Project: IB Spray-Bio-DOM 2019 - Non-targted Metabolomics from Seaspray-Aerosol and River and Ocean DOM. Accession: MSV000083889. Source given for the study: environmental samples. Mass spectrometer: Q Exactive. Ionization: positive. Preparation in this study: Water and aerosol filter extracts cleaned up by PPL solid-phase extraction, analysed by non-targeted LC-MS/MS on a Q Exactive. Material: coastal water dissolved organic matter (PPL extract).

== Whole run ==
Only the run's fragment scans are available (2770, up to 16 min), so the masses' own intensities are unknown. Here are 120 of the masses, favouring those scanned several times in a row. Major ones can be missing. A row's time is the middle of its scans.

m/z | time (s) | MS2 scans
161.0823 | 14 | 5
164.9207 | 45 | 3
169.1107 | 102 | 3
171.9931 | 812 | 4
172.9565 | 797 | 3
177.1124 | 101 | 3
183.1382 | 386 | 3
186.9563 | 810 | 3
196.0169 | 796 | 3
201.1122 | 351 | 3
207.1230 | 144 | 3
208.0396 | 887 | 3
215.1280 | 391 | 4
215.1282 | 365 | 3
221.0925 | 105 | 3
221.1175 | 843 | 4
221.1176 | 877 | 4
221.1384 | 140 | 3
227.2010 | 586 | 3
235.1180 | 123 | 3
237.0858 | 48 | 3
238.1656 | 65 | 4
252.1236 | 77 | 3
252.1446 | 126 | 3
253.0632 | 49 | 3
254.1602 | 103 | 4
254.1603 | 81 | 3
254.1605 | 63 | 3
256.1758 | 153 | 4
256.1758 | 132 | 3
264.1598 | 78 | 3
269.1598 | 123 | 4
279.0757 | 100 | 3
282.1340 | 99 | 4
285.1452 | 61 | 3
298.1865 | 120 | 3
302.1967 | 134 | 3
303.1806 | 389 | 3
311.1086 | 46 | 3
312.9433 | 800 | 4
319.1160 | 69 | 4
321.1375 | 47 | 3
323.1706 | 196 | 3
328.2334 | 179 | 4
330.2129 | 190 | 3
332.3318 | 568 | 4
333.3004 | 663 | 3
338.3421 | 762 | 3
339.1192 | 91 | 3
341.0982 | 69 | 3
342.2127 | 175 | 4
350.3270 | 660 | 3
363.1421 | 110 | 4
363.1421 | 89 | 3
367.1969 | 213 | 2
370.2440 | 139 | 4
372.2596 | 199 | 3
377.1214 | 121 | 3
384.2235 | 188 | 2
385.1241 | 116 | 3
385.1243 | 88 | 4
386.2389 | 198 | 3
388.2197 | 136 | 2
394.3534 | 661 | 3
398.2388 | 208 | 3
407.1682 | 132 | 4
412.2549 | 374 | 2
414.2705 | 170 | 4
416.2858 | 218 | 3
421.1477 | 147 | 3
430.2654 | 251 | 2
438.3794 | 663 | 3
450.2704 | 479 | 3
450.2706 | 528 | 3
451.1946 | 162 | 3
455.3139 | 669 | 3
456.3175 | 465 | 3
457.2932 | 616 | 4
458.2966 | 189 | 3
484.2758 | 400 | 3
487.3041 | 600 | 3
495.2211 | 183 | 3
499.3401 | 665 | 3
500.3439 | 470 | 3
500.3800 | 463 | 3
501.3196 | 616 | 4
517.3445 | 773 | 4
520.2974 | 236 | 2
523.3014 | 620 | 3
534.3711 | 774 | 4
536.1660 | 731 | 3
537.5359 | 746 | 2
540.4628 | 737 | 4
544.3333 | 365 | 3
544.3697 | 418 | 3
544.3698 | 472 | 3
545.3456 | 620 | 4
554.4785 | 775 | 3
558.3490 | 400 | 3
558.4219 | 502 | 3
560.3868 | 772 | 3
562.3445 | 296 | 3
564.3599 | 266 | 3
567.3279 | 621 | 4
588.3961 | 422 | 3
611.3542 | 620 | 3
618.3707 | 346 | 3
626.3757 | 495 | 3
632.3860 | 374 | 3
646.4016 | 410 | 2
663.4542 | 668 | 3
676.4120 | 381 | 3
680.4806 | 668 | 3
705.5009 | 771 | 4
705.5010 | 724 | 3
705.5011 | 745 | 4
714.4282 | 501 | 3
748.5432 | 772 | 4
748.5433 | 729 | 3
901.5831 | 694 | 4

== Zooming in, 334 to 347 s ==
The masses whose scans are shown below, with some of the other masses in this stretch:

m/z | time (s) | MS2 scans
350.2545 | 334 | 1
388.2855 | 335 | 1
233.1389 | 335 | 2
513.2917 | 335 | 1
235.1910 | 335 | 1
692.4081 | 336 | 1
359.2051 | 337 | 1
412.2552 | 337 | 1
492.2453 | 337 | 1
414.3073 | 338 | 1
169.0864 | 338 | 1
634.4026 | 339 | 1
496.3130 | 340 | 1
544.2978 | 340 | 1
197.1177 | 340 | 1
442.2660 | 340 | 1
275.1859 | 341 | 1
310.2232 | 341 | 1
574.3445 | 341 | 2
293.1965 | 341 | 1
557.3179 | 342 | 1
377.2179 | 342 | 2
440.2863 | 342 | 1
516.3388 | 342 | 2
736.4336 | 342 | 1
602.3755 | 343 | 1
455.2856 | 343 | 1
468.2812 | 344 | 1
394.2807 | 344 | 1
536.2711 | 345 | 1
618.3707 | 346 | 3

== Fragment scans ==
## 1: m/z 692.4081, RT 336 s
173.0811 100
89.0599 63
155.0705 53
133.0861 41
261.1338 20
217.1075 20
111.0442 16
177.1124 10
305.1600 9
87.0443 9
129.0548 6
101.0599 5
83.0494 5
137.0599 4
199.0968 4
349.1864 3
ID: [M+NH4]+ of C30H58O16; a weak lead is O=C(O)CCCCC(=O)OCCOCCOCCOCCOCCOCCOCCOCCOCCOCCOCCOCCO or something close to it.
Candidates for C30H58O16 [M+NH4]+, with the chance of each:
- 0.37 O=C(O)CCCCC(=O)OCCOCCOCCOCCOCCOCCOCCOCCOCCOCCOCCOCCO
- 0.63 none of these
Fragment ions:
- 83.0494 C5H7O+
- 87.0443 C4H7O2+
- 89.0599 C4H9O2+
- 101.0599 C5H9O2+
- 111.0442 C6H7O2+
- 129.0548 C6H9O3+
- 137.0599 C8H9O2+
- 155.0705 C8H11O3+
- 173.0811 C8H13O4+
- 217.1075 C10H17O5+
- 261.1338 C12H21O6+
- 305.1600 C14H25O7+

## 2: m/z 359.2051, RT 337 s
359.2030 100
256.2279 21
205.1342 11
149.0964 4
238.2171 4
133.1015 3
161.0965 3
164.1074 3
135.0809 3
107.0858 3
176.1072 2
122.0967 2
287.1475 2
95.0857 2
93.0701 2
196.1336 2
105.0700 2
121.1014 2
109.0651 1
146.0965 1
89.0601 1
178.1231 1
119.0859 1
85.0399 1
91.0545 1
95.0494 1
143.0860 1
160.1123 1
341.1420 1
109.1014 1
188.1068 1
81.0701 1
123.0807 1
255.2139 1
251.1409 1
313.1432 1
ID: Small ions: 164.1074 C10H14NO+, 149.0964 C10H13O+, 146.0965 C10H12N+, 143.0860 C11H11+, 135.0809 C9H11O+, 122.0967 C8H12N+, 121.1014 C9H13+, 119.0859 C9H11+, 109.0651 C7H9O+, 107.0858 C8H11+, 105.0700 C8H9+, 95.0857 C7H11+, 95.0494 C6H7O+, 93.0701 C7H9+, 91.0545 C7H7+, 89.0601 C4H9O2+, 85.0399 C3H5N2O+.

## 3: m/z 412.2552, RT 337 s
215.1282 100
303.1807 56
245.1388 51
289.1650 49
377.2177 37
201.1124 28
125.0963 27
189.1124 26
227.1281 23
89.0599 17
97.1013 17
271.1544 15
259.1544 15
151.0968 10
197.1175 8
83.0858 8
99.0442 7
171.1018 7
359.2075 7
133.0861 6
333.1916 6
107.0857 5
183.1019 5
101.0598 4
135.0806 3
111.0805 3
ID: C18H38NO9+; most likely C18H34O9 as [M+NH4]+. No structure assigned.
Candidates for C18H34O9 [M+NH4]+, with the chance of each:
- 0.14 O=C(CCCCCCCC(=O)OCC(O)CO)OCCOCCOCCO (in silico)
- 0.86 none of these
Fragment ions:
- 83.0858 C6H11+
- 89.0599 C4H9O2+
- 97.1013 C7H13+
- 99.0442 C5H7O2+
- 101.0598 C5H9O2+
- 107.0857 C8H11+
- 125.0963 C8H13O+
- 151.0968 C6H15O4+
- 171.1018 C9H15O3+
- 183.1019 C10H15O3+
- 189.1124 C9H17O4+
- 197.1175 C11H17O3+
- 201.1124 C10H17O4+
- 215.1282 C11H19O4+
- 303.1807 C15H27O6+
- 333.1916 C16H29O7+
- 359.2075 C18H31O7+
- 377.2177 C18H33O8+

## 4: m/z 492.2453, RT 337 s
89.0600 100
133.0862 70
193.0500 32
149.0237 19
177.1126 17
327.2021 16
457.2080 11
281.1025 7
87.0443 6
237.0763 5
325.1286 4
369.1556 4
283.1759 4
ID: C22H38NO11+; most likely C22H34O11 as [M+NH4]+. No structure assigned. Class: Benzene and substituted derivatives.
Candidates for C22H34O11 [M+NH4]+, with the chance of each:
- 0.13 O=C(O)c1ccccc1C(=O)OCCOCCOCCOCCOCCOCCOCCO (in silico)
- 0.87 none of these
Fragment ions:
- 87.0443 C4H7O2+
- 89.0600 C4H9O2+
- 149.0237 C8H5O3+
- 193.0500 C10H9O4+
- 237.0763 C12H13O5+
- 327.2021 C14H31O8+
- 457.2080 C22H33O10+

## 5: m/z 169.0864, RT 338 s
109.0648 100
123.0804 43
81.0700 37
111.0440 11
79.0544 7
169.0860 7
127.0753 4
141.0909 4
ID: Ion formula C9H13O3+; adduct and structure open.
Fragment ions:
- 79.0544 C6H7+
- 81.0700 C6H9+
- 109.0648 C7H9O+
- 111.0440 C6H7O2+
- 123.0804 C8H11O+
- 169.0860 C9H13O3+ (precursor)

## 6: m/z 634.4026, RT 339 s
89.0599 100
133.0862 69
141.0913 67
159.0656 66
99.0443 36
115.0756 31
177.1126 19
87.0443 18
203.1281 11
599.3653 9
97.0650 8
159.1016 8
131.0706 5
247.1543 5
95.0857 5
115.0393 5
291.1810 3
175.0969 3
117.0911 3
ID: C28H60NO14+; most likely C28H56O14 as [M+NH4]+. No structure assigned.
Fragment ions:
- 87.0443 C4H7O2+
- 89.0599 C4H9O2+
- 95.0857 C7H11+
- 97.0650 C6H9O+
- 99.0443 C5H7O2+
- 115.0393 C5H7O3+
- 115.0756 C6H11O2+
- 131.0706 C6H11O3+
- 141.0913 C8H13O2+
- 159.0656 C7H11O4+
- 159.1016 C8H15O3+
- 203.1281 C10H19O4+
- 247.1543 C12H23O5+
- 599.3653 C28H55O13+

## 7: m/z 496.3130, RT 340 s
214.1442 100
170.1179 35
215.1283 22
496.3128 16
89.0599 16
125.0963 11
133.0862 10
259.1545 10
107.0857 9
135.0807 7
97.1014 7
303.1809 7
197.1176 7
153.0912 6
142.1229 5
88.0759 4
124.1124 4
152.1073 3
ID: C23H46NO10+; most likely C23H45NO10 as [M+H]+. No structure assigned.
Candidates for C23H45NO10 [M+H]+, with the chance of each:
- 0.13 NC(=O)CCCCCCCC(=O)OCCOCCOCCOCCOCCOCCOCCO (in silico)
- 0.87 none of these
Fragment ions:
- 88.0759 C4H10NO+
- 89.0599 C4H9O2+
- 97.1014 C7H13+
- 107.0857 C8H11+
- 125.0963 C8H13O+
- 135.0807 C9H11O+
- 142.1229 C8H16NO+
- 153.0912 C9H13O2+
- 170.1179 C9H16NO2+
- 197.1176 C11H17O3+
- 214.1442 C11H20NO3+
- 215.1283 C11H19O4+
- 259.1545 C13H23O5+
- 303.1809 C15H27O6+
- 496.3128 C23H46NO10+ (precursor)

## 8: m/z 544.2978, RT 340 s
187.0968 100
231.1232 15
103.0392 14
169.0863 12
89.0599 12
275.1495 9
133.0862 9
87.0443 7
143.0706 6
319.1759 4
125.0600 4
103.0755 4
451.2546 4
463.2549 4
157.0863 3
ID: C23H46NO13+; most likely C23H42O13 as [M+NH4]+. No structure assigned. Class: Carboxylic acids and derivatives.
Fragment ions:
- 87.0443 C4H7O2+
- 89.0599 C4H9O2+
- 103.0392 C4H7O3+
- 103.0755 C5H11O2+
- 125.0600 C7H9O2+
- 143.0706 C7H11O3+
- 169.0863 C9H13O3+
- 187.0968 C9H15O4+
- 231.1232 C11H19O5+
- 275.1495 C13H23O6+
- 319.1759 C15H27O7+

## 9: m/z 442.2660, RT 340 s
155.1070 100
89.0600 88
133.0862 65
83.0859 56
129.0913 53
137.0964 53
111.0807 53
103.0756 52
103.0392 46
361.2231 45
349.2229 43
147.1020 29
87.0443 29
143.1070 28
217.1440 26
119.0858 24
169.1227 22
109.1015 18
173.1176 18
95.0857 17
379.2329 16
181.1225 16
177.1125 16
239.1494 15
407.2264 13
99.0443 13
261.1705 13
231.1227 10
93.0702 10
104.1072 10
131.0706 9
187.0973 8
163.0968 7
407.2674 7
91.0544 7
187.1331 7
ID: C19H40NO10+; most likely C19H36O10 as [M+NH4]+. No structure assigned. A better scan would help confirm this.
Fragment ions:
- 83.0859 C6H11+
- 87.0443 C4H7O2+
- 89.0600 C4H9O2+
- 91.0544 C7H7+
- 93.0702 C7H9+
- 95.0857 C7H11+
- 99.0443 C5H7O2+
- 103.0392 C4H7O3+
- 103.0756 C5H11O2+
- 109.1015 C8H13+
- 111.0807 C7H11O+
- 119.0858 C9H11+
- 129.0913 C7H13O2+
- 131.0706 C6H11O3+
- 137.0964 C9H13O+
- 143.1070 C8H15O2+
- 147.1020 C7H15O3+
- 155.1070 C9H15O2+
- 163.0968 C7H15O4+
- 169.1227 C10H17O2+
- 173.1176 C9H17O3+
- 181.1225 C11H17O2+
- 187.0973 C9H15O4+
- 187.1331 C10H19O3+
- 217.1440 C11H21O4+
- 231.1227 C11H19O5+
- 239.1494 C10H23O6+
- 261.1705 C13H25O5+
- 349.2229 C17H33O7+
- 361.2231 C18H33O7+
- 379.2329 C18H35O8+

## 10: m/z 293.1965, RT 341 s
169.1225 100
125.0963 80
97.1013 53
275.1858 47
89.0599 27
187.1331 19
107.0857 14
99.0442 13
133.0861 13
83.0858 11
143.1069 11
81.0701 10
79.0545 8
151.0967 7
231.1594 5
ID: C14H29O6+; most likely C14H28O6 as [M+H]+. No structure assigned. Class: Fatty Acyls.
Fragment ions:
- 79.0545 C6H7+
- 81.0701 C6H9+
- 83.0858 C6H11+
- 89.0599 C4H9O2+
- 97.1013 C7H13+
- 99.0442 C5H7O2+
- 107.0857 C8H11+
- 125.0963 C8H13O+
- 143.1069 C8H15O2+
- 151.0967 C6H15O4+
- 187.1331 C10H19O3+
- 231.1594 C12H23O4+
- 275.1858 C14H27O5+

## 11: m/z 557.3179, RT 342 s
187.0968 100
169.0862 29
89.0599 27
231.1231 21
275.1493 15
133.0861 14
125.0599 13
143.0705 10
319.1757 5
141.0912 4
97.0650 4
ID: Ion formula C25H49O13+; adduct and structure open. This ion alone may not settle the call.
Fragment ions:
- 89.0599 C4H9O2+
- 97.0650 C6H9O+
- 125.0599 C7H9O2+
- 141.0912 C8H13O2+
- 143.0705 C7H11O3+
- 169.0862 C9H13O3+
- 187.0968 C9H15O4+
- 231.1231 C11H19O5+
- 275.1493 C13H23O6+
- 319.1757 C15H27O7+

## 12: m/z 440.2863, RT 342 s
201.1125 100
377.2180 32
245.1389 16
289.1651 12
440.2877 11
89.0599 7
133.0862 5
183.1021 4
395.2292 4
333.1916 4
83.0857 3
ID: C20H42NO9+; most likely C20H38O9 as [M+NH4]+. No structure assigned.
Candidates for C20H38O9 [M+NH4]+, with the chance of each:
- 0.12 CCOCCOCCOCCOCCOCCOC(=O)CCCCCCC(=O)O (in silico)
- 0.05 CCOCCOCCOC(=O)CCCCCCC(=O)OCCOCCOCCO (in silico)
- 0.83 none of these
Fragment ions:
- 89.0599 C4H9O2+
- 183.1021 C10H15O3+
- 201.1125 C10H17O4+
- 377.2180 C18H33O8+
- 440.2877 C20H42NO9+ (precursor)

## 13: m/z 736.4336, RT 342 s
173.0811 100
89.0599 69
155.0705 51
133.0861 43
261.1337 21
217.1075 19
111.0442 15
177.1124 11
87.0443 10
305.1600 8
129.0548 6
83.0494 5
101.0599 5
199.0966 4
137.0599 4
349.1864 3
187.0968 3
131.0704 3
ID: C32H66NO17+; most likely C32H62O17 as [M+NH4]+. No structure assigned.
Fragment ions:
- 83.0494 C5H7O+
- 87.0443 C4H7O2+
- 89.0599 C4H9O2+
- 101.0599 C5H9O2+
- 111.0442 C6H7O2+
- 129.0548 C6H9O3+
- 137.0599 C8H9O2+
- 155.0705 C8H11O3+
- 173.0811 C8H13O4+
- 199.0966 C10H15O4+
- 217.1075 C10H17O5+
- 261.1337 C12H21O6+
- 305.1600 C14H25O7+

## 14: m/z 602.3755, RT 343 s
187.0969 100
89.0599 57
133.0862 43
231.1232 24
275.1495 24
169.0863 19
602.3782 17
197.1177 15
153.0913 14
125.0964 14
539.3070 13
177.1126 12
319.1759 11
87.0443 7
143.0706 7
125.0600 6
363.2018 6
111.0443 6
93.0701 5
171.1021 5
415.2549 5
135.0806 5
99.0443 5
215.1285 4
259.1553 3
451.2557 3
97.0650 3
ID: Ion formula probably C27H56NO13+.
Fragment ions:
- 87.0443 C4H7O2+
- 89.0599 C4H9O2+
- 93.0701 C7H9+
- 99.0443 C5H7O2+
- 111.0443 C6H7O2+
- 125.0600 C7H9O2+
- 125.0964 C8H13O+
- 135.0806 C9H11O+
- 143.0706 C7H11O3+
- 153.0913 C9H13O2+
- 169.0863 C9H13O3+
- 171.1021 C9H15O3+
- 187.0969 C9H15O4+
- 197.1177 C11H17O3+
- 231.1232 C11H19O5+
- 275.1495 C13H23O6+
- 319.1759 C15H27O7+
- 415.2549 C18H39O10+
- 539.3070 C25H47O12+
- 602.3782 C27H56NO13+ (precursor)

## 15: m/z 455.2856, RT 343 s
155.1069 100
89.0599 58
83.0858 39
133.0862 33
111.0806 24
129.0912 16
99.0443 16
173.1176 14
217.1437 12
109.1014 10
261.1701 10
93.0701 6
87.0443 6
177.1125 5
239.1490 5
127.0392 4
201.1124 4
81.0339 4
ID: C21H43O10+; most likely C21H42O10 as [M+H]+. No structure assigned.
Fragment ions:
- 83.0858 C6H11+
- 87.0443 C4H7O2+
- 89.0599 C4H9O2+
- 93.0701 C7H9+
- 99.0443 C5H7O2+
- 109.1014 C8H13+
- 111.0806 C7H11O+
- 127.0392 C6H7O3+
- 129.0912 C7H13O2+
- 155.1069 C9H15O2+
- 173.1176 C9H17O3+
- 217.1437 C11H21O4+
- 239.1490 C10H23O6+
- 261.1701 C13H25O5+

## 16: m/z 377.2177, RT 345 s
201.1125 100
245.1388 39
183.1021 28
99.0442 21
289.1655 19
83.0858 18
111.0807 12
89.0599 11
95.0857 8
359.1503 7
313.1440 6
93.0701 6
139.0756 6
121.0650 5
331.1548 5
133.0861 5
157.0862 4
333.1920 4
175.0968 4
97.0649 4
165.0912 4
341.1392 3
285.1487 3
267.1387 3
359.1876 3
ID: Comes out with scan 3, and together they fit one molecule, C18H34O9, as [M+NH4]+ there and [M+H-H2O]+ here. That would make the ion C18H33O8+.
Fragment ions:
- 83.0858 C6H11+
- 89.0599 C4H9O2+
- 93.0701 C7H9+
- 95.0857 C7H11+
- 99.0442 C5H7O2+
- 111.0807 C7H11O+
- 121.0650 C8H9O+
- 139.0756 C8H11O2+
- 157.0862 C8H13O3+
- 175.0968 C8H15O4+
- 183.1021 C10H15O3+
- 201.1125 C10H17O4+
- 245.1388 C12H21O5+
- 289.1655 C14H25O6+
- 333.1920 C16H29O7+

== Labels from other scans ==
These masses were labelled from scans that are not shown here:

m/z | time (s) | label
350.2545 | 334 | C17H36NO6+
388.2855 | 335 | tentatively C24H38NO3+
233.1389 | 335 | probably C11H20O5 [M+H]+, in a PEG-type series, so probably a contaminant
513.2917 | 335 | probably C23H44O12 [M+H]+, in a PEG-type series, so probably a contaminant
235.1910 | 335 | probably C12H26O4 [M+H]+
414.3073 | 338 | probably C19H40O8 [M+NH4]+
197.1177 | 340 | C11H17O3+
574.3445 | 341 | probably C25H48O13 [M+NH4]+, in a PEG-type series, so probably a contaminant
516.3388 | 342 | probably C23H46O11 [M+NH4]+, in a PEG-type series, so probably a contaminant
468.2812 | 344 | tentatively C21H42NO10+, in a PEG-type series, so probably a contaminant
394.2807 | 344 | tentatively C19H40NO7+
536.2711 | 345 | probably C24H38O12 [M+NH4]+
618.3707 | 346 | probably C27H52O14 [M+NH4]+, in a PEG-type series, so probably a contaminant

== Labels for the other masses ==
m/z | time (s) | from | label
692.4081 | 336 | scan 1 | tentatively O=C(O)CCCCC(=O)OCCOCCOCCOCCOCCOCCOCCOCCOCCOCCOCCOCCO or an isomer, C30H58O16 [M+NH4]+, usually a lab contaminant
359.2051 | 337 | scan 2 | unlabelled
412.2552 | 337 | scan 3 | probably C18H34O9 [M+NH4]+, in a PEG-type series, so probably a contaminant
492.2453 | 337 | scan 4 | probably C22H34O11 [M+NH4]+
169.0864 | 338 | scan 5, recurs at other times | C9H13O3+ (perhaps background, or a peak's tail)
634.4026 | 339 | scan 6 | probably C28H56O14 [M+NH4]+, in a PEG-type series, so probably a contaminant
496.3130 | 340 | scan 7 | probably C23H45NO10 [M+H]+, in a PEG-type series, so probably a contaminant
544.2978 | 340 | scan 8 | probably C23H42O13 [M+NH4]+
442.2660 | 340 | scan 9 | probably C19H36O10 [M+NH4]+, in a PEG-type series, so probably a contaminant
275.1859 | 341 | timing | probably [M+H-H2O]+ of the molecule that gives 293.1965 (C14H28O6), in a PEG-type series, so probably a contaminant
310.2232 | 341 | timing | probably [M+NH4]+ of the molecule that gives 293.1965 (C14H28O6), in a PEG-type series, so probably a contaminant
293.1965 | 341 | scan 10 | probably C14H28O6 [M+H]+, in a PEG-type series, so probably a contaminant
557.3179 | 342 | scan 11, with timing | probably [M+H]+ of the molecule that gives 574.3445 (C25H48O13), in a PEG-type series, so probably a contaminant
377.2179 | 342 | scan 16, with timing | probably [M+H-H2O]+ of the molecule that gives 412.2552 (C18H34O9), in a PEG-type series, so probably a contaminant
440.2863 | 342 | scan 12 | probably C20H38O9 [M+NH4]+, in a PEG-type series, so probably a contaminant
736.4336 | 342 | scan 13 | probably C32H62O17 [M+NH4]+, in a PEG-type series, so probably a contaminant
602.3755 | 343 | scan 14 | tentatively C27H56NO13+, in a PEG-type series, so probably a contaminant
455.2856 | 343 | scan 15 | probably C21H42O10 [M+H]+, in a PEG-type series, so probably a contaminant

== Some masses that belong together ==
- At 337 s, 2 masses probably come from one molecule, C18H34O9, in a PEG-type series, so probably a contaminant: 412.2552 [M+NH4]+ and 377.2179 [M+H-H2O]+.
- At 341 s, 2 masses probably come from one molecule, C25H48O13, in a PEG-type series, so probably a contaminant: 574.3445 [M+NH4]+ and 557.3179 [M+H]+.
- At 341 s, 3 masses probably come from one molecule, C14H28O6, in a PEG-type series, so probably a contaminant: 293.1965 [M+H]+, 310.2232 [M+NH4]+ and 275.1859 [M+H-H2O]+.